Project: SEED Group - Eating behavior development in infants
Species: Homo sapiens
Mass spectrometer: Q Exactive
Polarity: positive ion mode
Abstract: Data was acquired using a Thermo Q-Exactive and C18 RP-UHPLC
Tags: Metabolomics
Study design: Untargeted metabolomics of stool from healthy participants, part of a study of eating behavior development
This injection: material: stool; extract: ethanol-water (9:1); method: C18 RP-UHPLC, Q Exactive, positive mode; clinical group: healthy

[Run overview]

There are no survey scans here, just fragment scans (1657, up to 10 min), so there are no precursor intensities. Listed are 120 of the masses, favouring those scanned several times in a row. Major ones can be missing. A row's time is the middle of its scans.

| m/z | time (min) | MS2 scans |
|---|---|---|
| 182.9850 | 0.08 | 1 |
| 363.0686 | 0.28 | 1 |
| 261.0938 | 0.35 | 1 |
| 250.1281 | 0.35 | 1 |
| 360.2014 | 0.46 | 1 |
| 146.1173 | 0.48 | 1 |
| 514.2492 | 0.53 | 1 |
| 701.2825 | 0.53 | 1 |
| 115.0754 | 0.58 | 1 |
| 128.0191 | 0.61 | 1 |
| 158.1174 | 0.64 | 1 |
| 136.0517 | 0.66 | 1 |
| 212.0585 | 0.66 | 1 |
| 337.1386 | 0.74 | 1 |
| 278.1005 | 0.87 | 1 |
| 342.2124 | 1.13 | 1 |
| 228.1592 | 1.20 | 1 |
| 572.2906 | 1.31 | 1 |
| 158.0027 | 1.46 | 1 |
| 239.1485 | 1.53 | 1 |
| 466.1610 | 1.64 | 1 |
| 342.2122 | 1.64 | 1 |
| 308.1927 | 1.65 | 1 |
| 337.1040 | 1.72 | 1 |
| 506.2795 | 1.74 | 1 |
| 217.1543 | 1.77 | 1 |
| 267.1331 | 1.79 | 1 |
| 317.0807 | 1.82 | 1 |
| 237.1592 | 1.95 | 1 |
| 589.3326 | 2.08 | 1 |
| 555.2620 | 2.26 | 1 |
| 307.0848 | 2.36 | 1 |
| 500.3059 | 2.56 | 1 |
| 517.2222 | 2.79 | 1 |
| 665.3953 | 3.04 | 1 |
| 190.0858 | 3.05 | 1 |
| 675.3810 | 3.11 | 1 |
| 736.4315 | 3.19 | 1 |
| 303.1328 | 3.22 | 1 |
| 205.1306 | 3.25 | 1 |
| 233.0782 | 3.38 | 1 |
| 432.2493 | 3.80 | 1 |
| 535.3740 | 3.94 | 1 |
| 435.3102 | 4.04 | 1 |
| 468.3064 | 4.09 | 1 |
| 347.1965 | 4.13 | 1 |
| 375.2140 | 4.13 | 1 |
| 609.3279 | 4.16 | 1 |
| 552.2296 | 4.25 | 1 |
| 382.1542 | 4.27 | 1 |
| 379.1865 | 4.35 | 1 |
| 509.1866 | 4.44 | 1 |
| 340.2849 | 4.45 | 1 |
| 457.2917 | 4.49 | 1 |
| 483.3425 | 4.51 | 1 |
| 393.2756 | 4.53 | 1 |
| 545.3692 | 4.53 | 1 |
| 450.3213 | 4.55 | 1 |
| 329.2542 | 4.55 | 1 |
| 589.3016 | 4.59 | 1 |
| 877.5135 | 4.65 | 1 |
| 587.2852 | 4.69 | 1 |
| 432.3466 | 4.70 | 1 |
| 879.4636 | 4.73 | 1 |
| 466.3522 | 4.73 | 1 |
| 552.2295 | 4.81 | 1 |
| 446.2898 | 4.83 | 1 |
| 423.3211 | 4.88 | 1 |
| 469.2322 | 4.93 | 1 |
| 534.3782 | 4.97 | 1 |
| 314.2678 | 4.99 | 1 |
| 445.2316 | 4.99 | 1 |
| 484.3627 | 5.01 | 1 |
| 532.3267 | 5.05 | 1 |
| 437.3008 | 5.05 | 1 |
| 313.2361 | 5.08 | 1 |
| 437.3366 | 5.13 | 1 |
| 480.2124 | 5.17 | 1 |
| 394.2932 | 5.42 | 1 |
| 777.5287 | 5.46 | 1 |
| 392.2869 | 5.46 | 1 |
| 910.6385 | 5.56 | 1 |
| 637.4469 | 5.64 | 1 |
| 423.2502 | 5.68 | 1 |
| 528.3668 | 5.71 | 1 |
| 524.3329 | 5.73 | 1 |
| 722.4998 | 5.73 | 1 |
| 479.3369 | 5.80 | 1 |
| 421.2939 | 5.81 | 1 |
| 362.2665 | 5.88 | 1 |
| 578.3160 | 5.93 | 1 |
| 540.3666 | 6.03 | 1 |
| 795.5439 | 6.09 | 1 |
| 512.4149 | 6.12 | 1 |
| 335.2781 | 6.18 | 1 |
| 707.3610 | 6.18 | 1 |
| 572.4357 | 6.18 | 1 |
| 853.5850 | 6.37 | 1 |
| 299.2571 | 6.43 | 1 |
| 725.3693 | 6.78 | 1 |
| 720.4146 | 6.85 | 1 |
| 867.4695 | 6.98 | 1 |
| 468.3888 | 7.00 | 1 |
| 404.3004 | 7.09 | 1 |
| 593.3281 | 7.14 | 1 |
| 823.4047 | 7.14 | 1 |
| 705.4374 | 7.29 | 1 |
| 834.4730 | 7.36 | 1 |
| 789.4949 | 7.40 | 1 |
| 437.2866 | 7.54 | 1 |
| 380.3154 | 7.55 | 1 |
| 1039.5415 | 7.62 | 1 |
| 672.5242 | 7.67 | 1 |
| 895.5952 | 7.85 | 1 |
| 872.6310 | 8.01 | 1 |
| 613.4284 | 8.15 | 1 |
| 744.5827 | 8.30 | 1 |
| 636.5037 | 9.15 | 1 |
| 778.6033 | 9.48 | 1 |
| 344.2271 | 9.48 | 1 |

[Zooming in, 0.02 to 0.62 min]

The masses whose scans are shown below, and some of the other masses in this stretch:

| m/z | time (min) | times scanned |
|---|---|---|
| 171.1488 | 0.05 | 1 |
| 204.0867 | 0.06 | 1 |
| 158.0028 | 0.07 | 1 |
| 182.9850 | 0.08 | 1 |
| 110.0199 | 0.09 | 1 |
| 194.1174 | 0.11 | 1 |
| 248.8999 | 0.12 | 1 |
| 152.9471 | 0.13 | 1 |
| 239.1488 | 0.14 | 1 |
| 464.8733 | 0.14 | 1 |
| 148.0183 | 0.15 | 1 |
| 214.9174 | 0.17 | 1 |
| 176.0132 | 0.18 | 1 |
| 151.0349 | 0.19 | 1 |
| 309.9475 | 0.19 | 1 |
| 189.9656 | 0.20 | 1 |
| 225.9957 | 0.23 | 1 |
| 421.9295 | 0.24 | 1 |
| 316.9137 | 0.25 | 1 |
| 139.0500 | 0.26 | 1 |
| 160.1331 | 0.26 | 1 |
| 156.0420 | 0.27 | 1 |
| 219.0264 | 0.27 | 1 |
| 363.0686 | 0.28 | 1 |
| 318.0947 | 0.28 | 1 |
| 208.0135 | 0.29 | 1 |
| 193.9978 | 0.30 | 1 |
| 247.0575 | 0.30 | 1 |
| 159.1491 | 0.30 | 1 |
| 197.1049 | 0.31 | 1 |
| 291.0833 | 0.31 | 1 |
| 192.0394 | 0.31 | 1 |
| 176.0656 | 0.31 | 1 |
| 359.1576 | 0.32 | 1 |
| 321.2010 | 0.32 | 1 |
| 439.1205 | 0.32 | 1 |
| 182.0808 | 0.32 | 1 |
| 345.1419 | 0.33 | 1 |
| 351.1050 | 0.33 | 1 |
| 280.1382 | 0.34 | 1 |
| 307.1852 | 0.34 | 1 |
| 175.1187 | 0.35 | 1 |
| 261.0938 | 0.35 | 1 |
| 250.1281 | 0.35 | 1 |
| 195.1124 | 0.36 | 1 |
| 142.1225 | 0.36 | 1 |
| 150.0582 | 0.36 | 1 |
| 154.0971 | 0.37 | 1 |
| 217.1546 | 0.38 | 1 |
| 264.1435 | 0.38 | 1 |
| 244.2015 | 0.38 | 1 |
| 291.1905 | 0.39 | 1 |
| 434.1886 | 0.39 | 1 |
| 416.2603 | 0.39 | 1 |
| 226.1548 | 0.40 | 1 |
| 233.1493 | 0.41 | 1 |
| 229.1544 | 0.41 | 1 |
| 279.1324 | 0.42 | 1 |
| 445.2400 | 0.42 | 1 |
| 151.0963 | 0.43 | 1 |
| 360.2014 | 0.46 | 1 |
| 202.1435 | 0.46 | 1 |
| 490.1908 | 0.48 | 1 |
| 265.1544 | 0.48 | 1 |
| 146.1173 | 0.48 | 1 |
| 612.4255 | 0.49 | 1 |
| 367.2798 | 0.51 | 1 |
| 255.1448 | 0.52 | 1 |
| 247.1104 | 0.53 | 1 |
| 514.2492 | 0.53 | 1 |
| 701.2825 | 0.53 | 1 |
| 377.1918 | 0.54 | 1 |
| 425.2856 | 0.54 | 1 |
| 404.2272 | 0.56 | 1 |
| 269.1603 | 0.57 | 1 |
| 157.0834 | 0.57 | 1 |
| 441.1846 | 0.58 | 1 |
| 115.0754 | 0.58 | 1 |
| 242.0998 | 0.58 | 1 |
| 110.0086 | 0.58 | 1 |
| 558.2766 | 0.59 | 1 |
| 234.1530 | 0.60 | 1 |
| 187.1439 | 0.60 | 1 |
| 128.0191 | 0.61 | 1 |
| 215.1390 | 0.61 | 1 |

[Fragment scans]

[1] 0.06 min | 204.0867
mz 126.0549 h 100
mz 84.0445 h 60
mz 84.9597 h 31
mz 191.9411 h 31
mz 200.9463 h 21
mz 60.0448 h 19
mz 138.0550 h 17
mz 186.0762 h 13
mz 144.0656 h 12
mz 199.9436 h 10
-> Assigned ions: 126.0549 C6H8NO2+, 84.0445 C4H6NO+. The ion is C8H14NO5+.

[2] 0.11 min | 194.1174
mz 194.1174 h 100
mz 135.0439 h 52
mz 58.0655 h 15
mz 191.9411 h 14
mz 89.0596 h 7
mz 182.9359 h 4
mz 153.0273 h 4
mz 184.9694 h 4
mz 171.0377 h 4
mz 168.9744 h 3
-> Fragments: 135.0439 C8H7O2+, 58.0655 C3H8N+. The ion is C11H16NO2+.
Candidates for C11H16NO2 [M]+, with the chance of each: (4-carboxyphenyl)methyl-trimethylazanium, C[N+](C)(C)Cc1ccc(C(=O)O)cc1, p=28% | other, p=72%

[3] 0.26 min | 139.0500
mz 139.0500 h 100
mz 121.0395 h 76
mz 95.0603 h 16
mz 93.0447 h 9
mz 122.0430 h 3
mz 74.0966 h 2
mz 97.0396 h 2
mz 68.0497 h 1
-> Fragment formulas: 121.0395 C6H5N2O+, 97.0396 C4H5N2O+, 95.0603 C5H7N2+, 93.0447 C5H5N2+. Urocanic acid, C6H6N2O2, [M+H]+, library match (level 2). SMILES O=C(O)C=Cc1c[nH]cn1

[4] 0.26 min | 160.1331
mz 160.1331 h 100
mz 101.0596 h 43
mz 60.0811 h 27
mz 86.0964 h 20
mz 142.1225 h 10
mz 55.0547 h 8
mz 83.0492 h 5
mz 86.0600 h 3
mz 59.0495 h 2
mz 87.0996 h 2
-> Fragments: 142.1225 C8H16NO+, 101.0596 C5H9O2+, 86.0964 C5H12N+, 60.0811 C3H10N+. The ion is C8H18NO2+.

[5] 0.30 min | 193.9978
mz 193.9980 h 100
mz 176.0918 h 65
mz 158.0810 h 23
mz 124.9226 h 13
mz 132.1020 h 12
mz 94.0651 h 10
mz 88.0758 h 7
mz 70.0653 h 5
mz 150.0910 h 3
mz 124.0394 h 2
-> Formula: undetermined. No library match.

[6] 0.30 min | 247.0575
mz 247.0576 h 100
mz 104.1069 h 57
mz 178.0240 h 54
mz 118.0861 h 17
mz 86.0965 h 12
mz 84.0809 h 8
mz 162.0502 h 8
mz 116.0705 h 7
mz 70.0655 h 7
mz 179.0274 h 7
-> Low-mass fragments fit 118.0861 C5H12NO2+, 116.0705 C5H10NO2+, 86.0965 C5H12N+, 84.0809 C5H10N+, 70.0655 C4H8N+. Possible markers: 86.0965 (leucine or isoleucine immonium). Formula: undetermined. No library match.

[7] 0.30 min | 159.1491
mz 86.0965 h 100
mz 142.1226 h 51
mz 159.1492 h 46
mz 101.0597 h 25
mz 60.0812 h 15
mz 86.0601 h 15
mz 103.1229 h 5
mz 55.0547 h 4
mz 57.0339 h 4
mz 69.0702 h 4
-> Assigned ions: 142.1226 C8H16NO+, 86.0965 C5H12N+, 86.0601 C4H8NO+, 60.0812 C3H10N+. C3:0 Cadaverine, C8H18N2O, [M+H]+, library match (level 2). SMILES CCC(=O)NCCCCCN

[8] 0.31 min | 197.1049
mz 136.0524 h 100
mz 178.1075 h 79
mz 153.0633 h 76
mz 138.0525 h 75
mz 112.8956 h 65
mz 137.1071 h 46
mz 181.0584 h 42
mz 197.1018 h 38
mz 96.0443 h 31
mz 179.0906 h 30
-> Appears at about the same time as scan 7, and the two masses fit one molecule, C8H18N2O, as [M+H]+ there and [M+K]+ here. The ion is then C8H18KN2O+.

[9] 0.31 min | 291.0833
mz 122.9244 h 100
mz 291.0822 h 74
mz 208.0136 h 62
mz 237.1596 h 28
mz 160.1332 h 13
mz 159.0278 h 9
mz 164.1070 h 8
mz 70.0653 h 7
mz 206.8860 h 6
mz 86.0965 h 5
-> Low-mass fragments fit 86.0965 C5H12N+, 70.0653 C4H8N+. Formula: undetermined. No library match.

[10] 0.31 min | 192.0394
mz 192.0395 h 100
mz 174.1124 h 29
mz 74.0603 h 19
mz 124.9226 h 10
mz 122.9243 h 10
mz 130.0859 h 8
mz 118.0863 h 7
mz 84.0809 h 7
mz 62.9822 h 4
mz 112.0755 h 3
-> Best ion formula, uncertain: C6H12KNNaO2+. Another ion of the same compound would help confirm this.

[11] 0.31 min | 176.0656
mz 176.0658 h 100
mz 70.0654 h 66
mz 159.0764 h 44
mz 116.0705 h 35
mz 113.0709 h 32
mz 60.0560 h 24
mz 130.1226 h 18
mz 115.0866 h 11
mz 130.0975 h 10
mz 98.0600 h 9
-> Low-mass fragments fit 113.0709 C5H9N2O+, 98.0600 C5H8NO+. Formula: undetermined. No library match.

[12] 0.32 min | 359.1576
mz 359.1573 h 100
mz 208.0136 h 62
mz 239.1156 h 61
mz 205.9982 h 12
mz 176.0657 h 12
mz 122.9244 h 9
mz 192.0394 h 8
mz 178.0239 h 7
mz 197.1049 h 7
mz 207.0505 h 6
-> Precursor loses C6H10O5 to 197.1049. The ion is C14H28KN2O6+. Another ion of the same compound would help confirm this.

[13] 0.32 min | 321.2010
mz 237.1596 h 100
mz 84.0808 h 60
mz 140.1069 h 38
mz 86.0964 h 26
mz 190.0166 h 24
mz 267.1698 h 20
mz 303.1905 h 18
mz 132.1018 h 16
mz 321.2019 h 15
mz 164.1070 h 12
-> Assigned ions: 237.1596 C13H21N2O2+, 140.1069 C8H14NO+, 86.0964 C5H12N+, 84.0808 C5H10N+. Ion C14H29N2O6+, likely [M+H]+ of C14H28N2O6; structure open.
Candidates for C14H28N2O6 [M+H]+, with the chance of each: CCC(=O)NCCCCCNCC(=O)C(O)C(O)C(O)CO (in silico), p=20% | other, p=80%

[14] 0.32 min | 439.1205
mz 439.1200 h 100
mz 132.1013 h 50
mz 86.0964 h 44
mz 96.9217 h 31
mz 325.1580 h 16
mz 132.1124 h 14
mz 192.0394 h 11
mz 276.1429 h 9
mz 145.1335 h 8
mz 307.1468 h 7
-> Low-mass fragments fit 145.1335 C7H17N2O+, 132.1124 C5H14N3O+, 86.0964 C5H12N+. Possible markers: 86.0964 (leucine or isoleucine immonium). Formula: undetermined. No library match.

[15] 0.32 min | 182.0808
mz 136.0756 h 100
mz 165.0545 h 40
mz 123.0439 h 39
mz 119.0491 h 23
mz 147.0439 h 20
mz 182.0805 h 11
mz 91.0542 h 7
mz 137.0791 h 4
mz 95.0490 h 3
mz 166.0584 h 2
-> Neutral losses: H3N (ammonia) to 165.0545, CH2O2 (formic acid (or H2O + CO)) to 136.0756. Marker ions: 136.0756 tyrosine immonium. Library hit: Tyrosine; C9H11NO3; [M+H]+; NC(Cc1ccc(O)cc1)C(=O)O.

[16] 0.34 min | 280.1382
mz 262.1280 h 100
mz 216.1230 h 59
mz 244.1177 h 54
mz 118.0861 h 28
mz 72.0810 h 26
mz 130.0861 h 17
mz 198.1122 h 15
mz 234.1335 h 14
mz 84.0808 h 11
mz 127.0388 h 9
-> Fragment formulas: 262.1280 C11H20NO6+, 244.1177 C11H18NO5+, 216.1230 C10H18NO4+. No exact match. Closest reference: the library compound, CC(C)(C)C(N)C(=O)OCC(=O)C(O)C(O)C(O)CO ([M+H]+ 294.1547), shifted by -14.0157 (-CH2). So [M+H]+ of C11H21NO7. Most simply one CH2 fewer (demethylated form or lower homolog), position undetermined. The scaffold is a hypothesis.

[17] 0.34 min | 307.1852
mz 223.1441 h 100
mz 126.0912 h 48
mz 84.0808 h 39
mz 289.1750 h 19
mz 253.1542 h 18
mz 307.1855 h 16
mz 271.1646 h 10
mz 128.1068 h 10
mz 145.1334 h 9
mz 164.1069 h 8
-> Fragment formulas: 289.1750 C13H25N2O5+, 271.1646 C13H23N2O4+, 253.1542 C13H21N2O3+, 223.1441 C12H19N2O2+, 126.0912 C7H12NO+, 84.0808 C5H10N+. Ion C13H27N2O6+, likely [M+H]+ of C13H26N2O6; structure open. Class: Organooxygen compounds.
Candidates for C13H26N2O6 [M+H]+, with the chance of each: CC(=O)NCCCCCNCC(=O)C(O)C(O)C(O)CO (in silico), p=18% | CC(=O)NCCCCCNCC1(O)OC(CO)C(O)C1O (in silico), p=3% | other, p=79%

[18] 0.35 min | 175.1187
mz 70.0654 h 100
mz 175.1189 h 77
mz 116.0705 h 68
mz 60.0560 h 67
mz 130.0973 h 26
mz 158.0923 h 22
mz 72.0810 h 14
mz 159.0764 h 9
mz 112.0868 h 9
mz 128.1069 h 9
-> Peaks explained: 130.0973 C5H12N3O+, 116.0705 C5H10NO2+, 70.0654 C4H8N+. Arginine, C6H14N4O2, [M+H]+, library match (level 2). SMILES N=C(N)NCCCC(N)C(=O)O

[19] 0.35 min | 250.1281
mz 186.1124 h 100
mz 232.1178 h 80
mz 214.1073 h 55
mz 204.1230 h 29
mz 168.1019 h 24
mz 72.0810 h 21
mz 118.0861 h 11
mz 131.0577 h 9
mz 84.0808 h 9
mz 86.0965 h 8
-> Assigned ions: 232.1178 C10H18NO5+, 214.1073 C10H16NO4+, 186.1124 C9H16NO3+. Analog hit: a known compound | CC(C)CC(NC(C=O)C(O)C(O)C(O)CO)C(=O)O | [M+H]+ | delta -44.0262 | -C2H4O. So [M+H]+ of C10H19NO6. The link is tentative.

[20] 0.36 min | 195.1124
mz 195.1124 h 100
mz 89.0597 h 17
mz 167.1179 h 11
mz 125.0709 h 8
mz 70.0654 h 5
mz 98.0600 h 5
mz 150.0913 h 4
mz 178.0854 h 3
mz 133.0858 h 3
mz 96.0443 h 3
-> Peaks explained: 178.0854 C10H12NO2+, 167.1179 C9H15N2O+, 150.0913 C9H12NO+, 125.0709 C6H9N2O+, 98.0600 C5H8NO+, 70.0654 C4H8N+. The ion is C10H15N2O2+.

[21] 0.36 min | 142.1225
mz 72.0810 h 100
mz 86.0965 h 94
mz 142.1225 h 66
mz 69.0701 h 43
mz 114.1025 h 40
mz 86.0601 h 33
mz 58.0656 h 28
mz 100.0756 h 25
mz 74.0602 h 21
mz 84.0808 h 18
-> Appears at about the same time as scan 7, and the two masses fit one molecule, C8H18N2O, as [M+H]+ there and [M+H-NH3]+ here. That would make the ion C8H16NO+.

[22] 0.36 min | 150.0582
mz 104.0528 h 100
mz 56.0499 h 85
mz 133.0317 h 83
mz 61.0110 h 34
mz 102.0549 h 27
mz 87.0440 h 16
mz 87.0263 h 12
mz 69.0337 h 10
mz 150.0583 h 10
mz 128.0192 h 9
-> Peaks explained: 104.0528 C4H10NS+, 56.0499 C3H6N+. Level 2: Methionine | C5H11NO2S | [M+H]+ | CSCCC(N)C(=O)O. Compound class: Organic acids and derivatives > Carboxylic acids and derivatives.

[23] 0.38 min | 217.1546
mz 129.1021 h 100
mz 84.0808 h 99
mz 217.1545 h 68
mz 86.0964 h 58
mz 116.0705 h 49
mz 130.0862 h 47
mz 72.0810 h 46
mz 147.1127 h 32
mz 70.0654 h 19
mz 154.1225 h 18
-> Assigned ions: 129.1021 C6H13N2O+, 116.0705 C5H10NO2+, 86.0964 C5H12N+, 84.0808 C5H10N+. Level 3: C10H20N2O3 | [M+H]+ | Lys-C4:0 or isomer | CCCC(=O)NC(CCCCN)C(=O)O

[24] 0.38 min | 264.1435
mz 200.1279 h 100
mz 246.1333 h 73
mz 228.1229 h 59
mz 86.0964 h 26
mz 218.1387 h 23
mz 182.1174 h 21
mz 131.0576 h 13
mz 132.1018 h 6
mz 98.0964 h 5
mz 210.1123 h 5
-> Peaks explained: 246.1333 C11H20NO5+, 228.1229 C11H18NO4+, 200.1279 C10H18NO3+, 86.0964 C5H12N+. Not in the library, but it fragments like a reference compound (CC(C)CC(NC(C=O)C(O)C(O)C(O)CO)C(=O)O) offset by -30.0106 = -CH2O. So [M+H]+ of C11H21NO6. Treat the relationship as a lead only.

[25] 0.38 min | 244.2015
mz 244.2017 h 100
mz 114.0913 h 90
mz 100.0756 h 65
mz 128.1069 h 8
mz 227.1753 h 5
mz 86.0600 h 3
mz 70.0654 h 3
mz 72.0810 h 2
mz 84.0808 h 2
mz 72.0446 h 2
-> Fragment formulas: 114.0913 C6H12NO+, 100.0756 C5H10NO+. The ion is C12H26N3O2+. Class: Carboxylic acids and derivatives.

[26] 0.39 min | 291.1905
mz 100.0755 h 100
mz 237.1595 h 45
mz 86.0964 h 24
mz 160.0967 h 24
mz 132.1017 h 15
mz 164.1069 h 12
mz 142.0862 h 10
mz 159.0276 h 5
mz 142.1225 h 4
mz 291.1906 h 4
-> Best ion formula, uncertain: C13H27N2O5+. Another ion of the same compound would help confirm this.

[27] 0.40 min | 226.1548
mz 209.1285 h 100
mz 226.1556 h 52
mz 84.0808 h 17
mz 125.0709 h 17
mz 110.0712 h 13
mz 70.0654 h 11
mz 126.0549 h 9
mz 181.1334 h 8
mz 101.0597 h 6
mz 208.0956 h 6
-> Fragment formulas: 209.1285 C11H17N2O2+, 126.0549 C6H8NO2+, 125.0709 C6H9N2O+, 110.0712 C5H8N3+, 84.0808 C5H10N+, 70.0654 C4H8N+. Ion C11H20N3O2+, likely [M+H]+ of C11H19N3O2; structure open. Class: Carboxylic acids and derivatives.
Candidates for C11H19N3O2 [M+H]+, with the chance of each: NCCCCC1NC(=O)C2CCCN2C1=O, p=40% | other, p=60%

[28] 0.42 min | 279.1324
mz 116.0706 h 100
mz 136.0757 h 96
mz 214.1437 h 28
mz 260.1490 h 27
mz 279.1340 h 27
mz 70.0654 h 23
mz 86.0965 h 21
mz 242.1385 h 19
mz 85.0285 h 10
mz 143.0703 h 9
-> Fragments: 136.0757 C8H10NO+, 116.0706 C5H10NO2+, 86.0965 C5H12N+, 85.0285 C4H5O2+, 70.0654 C4H8N+. [M+H]+ of C14H18N2O4. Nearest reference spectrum tyrosyl-proline, NC(Cc1ccc(O)cc1)C(=O)N1CCCC1C(=O)O; the fit is partial, so an isomer is as likely. (Carboxylic acids and derivatives)

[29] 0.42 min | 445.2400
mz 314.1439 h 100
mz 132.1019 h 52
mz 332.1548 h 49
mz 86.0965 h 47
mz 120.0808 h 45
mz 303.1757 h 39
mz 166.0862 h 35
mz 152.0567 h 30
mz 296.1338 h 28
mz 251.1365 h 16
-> Low-mass fragments fit 132.1019 C6H14NO2+, 120.0808 C8H10N+, 86.0965 C5H12N+. Possible markers: 120.0808 (phenylalanine immonium), 86.0965 (leucine or isoleucine immonium). Formula: undetermined. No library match.

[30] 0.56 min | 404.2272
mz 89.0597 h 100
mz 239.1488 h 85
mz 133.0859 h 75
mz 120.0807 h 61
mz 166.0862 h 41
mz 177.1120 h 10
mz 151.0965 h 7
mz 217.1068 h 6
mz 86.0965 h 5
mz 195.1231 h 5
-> Candidate ion formulas, none certain: C19H34NO8+ 0.83. The first would be C19H30O8 as [M+NH4]+. If C19H34NO8+: fragments: 239.1488 C10H23O6+, 166.0862 C9H12NO2+, 133.0859 C6H13O3+, 89.0597 C4H9O2+. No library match.

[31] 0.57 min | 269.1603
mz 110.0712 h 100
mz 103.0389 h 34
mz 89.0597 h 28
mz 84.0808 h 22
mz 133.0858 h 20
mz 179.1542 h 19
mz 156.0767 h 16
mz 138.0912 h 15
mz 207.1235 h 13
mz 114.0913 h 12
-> Assigned product ions: 110.0712 C5H8N3+, 103.0389 C4H7O3+. [M+H]+ of C12H20N4O3; a weak lead is Histidinyl-Isoleucine, CCC(C)C(NC(=O)C(N)Cc1c[nH]cn1)C(=O)O or something close to it. Class: Carboxylic acids and derivatives.
Candidates for C12H20N4O3 [M+H]+, with the chance of each: Histidinyl-Isoleucine, CCC(C)C(NC(=O)C(N)Cc1c[nH]cn1)C(=O)O, p=20% | Histidinyl-Leucine, CC(C)CC(NC(=O)C(N)Cc1c[nH]cn1)C(=O)O, p=9% | other, p=71%

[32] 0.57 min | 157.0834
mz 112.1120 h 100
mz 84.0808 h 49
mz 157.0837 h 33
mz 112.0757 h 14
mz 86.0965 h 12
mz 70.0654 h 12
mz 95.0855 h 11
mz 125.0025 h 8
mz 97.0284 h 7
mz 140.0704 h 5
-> Low-mass fragments fit 112.0757 C6H10NO+, 97.0284 C5H5O2+, 84.0808 C5H10N+. Possible markers: 84.0808 (lysine or pipecolate immonium). Formula: undetermined. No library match.

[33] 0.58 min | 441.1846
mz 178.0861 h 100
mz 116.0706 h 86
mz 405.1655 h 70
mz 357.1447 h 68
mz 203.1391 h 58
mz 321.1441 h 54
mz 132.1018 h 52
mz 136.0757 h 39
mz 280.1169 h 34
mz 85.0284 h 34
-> Precursor loses 2 H2O to 405.1655. Peaks explained: 178.0861 C10H12NO2+, 116.0706 C5H10NO2+. Ion C20H29N2O9+, likely [M+H]+ of C20H28N2O9; structure open.

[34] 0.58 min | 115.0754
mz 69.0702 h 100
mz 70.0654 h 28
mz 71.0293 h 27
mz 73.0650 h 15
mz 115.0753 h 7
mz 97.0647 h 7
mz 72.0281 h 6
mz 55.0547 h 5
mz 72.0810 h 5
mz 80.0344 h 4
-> Precursor loses C2H2O to 73.0650, CH2O2 to 69.0702. Low-mass fragments fit 97.0647 C6H9O+, 73.0650 C4H9O+, 70.0654 C4H8N+, 69.0702 C5H9+, 55.0547 C4H7+. Possible markers: 70.0654 (proline immonium). Formula: undetermined. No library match.

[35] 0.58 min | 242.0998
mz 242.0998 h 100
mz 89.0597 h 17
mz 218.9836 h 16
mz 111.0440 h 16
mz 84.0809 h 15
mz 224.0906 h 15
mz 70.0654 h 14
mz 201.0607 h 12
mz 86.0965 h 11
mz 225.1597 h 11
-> Precursor loses H2O to 224.0906. [M+Na]+ of C9H17NO5, probably pantothenic acid, CC(C)(CO)C(O)C(=O)NCCC(=O)O. This scan alone may not settle the call.
Candidates for C9H17NO5 [M+Na]+, with the chance of each: pantothenic acid, CC(C)(CO)C(O)C(=O)NCCC(=O)O, p=72% | 2-[(2,4-dihydroxy-3,3-dimethylbutanoyl)amino]propanoic acid, CC(NC(=O)C(O)C(C)(C)CO)C(=O)O, p=6% | other, p=22%

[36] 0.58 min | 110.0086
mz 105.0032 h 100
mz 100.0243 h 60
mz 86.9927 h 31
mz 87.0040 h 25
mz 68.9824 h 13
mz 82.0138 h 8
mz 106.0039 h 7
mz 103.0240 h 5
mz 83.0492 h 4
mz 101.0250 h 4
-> Likely magnesium adduct ion: MgC3H4NO2+.

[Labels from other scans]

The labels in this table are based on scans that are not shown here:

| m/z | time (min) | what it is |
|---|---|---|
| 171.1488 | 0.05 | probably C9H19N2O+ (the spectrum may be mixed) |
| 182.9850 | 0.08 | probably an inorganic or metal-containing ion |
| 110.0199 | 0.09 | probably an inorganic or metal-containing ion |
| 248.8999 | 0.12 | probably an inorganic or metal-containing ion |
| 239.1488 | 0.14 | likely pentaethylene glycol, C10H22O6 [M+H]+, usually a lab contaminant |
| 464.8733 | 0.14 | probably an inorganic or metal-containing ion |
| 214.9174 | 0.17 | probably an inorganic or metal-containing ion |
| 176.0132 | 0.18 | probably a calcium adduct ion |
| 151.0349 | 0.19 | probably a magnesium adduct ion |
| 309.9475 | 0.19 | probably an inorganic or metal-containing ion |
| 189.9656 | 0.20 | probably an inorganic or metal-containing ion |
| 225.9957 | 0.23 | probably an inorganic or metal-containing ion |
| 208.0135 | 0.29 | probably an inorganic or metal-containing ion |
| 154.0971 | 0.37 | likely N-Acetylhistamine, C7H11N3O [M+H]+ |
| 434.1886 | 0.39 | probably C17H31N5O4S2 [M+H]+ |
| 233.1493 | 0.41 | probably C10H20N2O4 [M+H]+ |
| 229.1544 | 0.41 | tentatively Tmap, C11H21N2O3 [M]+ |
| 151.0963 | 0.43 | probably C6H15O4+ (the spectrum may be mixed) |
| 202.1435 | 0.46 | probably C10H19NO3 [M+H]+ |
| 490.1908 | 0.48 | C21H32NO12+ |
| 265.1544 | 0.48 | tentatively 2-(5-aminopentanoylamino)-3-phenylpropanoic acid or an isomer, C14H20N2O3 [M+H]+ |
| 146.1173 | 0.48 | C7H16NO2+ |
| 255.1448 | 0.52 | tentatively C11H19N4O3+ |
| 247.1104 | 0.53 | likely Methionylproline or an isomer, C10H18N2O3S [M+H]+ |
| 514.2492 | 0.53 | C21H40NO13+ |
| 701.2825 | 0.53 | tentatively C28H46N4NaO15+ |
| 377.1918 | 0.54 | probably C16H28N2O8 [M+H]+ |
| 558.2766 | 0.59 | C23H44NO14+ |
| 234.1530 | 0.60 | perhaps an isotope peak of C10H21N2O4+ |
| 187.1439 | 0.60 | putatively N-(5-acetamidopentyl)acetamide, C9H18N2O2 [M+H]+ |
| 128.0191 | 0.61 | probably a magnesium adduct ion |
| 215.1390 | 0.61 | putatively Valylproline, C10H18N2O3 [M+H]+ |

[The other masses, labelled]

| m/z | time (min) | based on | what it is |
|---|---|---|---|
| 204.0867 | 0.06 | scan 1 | C8H14NO5+ |
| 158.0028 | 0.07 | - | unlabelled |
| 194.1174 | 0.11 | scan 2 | C11H16NO2+ |
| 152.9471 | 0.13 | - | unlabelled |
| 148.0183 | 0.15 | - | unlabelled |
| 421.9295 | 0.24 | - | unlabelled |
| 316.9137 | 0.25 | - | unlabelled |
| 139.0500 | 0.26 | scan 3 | putatively Urocanic acid, C6H6N2O2 [M+H]+ |
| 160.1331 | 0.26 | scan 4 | C8H18NO2+ |
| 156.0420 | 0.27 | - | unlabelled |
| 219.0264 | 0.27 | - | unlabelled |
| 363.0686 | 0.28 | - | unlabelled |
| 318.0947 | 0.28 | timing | probably [M+K]+ of the molecule that gives 280.1382 (C11H21NO7) |
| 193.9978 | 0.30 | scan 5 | unlabelled |
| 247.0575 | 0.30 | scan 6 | unlabelled |
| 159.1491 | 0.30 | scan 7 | putatively C3:0 Cadaverine, C8H18N2O [M+H]+ |
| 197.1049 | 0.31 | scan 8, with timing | probably [M+K]+ of the molecule that gives 159.1491 (putatively C3:0 Cadaverine) |
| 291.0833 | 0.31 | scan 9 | unlabelled |
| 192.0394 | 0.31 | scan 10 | tentatively C6H12KNNaO2+ |
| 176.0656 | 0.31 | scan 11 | unlabelled |
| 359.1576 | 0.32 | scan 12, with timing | probably [M+K]+ of the molecule that gives 321.2010 (C14H28N2O6) |
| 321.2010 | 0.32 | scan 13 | probably C14H28N2O6 [M+H]+ |
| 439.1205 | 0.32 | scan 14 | unlabelled |
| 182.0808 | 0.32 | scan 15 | putatively Tyrosine, C9H11NO3 [M+H]+ |
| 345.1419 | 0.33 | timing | probably [M+K]+ of the molecule that gives 307.1852 (C13H26N2O6) |
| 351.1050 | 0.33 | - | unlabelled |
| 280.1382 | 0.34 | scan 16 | probably C11H21NO7 [M+H]+ |
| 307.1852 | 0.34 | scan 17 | probably C13H26N2O6 [M+H]+ |
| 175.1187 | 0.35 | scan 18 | putatively Arginine, C6H14N4O2 [M+H]+ |
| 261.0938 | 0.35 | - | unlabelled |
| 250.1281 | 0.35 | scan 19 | probably C10H19NO6 [M+H]+ |
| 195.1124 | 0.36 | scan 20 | C10H15N2O2+ |
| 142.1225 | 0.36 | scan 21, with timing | probably [M+H-NH3]+ of the molecule that gives 159.1491 (putatively C3:0 Cadaverine) |
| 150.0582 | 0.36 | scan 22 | putatively Methionine, C5H11NO2S [M+H]+ |
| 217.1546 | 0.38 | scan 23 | tentatively Lys-C4:0 or an isomer, C10H20N2O3 [M+H]+ |
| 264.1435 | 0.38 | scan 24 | probably C11H21NO6 [M+H]+ |
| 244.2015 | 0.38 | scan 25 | C12H26N3O2+ |
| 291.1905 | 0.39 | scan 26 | tentatively C13H27N2O5+ |
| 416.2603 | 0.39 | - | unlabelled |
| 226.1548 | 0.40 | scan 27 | probably C11H19N3O2 [M+H]+ |
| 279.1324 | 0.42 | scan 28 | tentatively tyrosyl-proline or an isomer, C14H18N2O4 [M+H]+ |
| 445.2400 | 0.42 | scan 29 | unlabelled |
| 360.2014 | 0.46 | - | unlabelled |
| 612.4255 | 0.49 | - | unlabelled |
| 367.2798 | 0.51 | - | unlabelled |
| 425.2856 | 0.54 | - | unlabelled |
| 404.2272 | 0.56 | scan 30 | unlabelled |
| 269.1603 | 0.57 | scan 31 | tentatively Histidinyl-Isoleucine or an isomer, C12H20N4O3 [M+H]+ |
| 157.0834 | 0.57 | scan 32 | unlabelled |
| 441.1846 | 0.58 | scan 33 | probably C20H28N2O9 [M+H]+ |
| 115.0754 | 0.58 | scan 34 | unlabelled |
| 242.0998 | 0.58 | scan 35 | likely pantothenic acid, C9H17NO5 [M+Na]+ |
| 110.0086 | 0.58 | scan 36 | probably a magnesium adduct ion |

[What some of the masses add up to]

- At 0.30 min, 3 masses probably come from one molecule, putatively C3:0 Cadaverine (C8H18N2O): 159.1491 [M+H]+, 197.1049 [M+K]+ and 142.1225 [M+H-NH3]+.
- At 0.32 min, 2 masses probably come from one molecule, C14H28N2O6: 321.2010 [M+H]+ and 359.1576 [M+K]+.
- At 0.34 min, 2 masses probably come from one molecule, C11H21NO7: 280.1382 [M+H]+ and 318.0947 [M+K]+.
- At 0.34 min, 2 masses probably come from one molecule, C13H26N2O6: 307.1852 [M+H]+ and 345.1419 [M+K]+.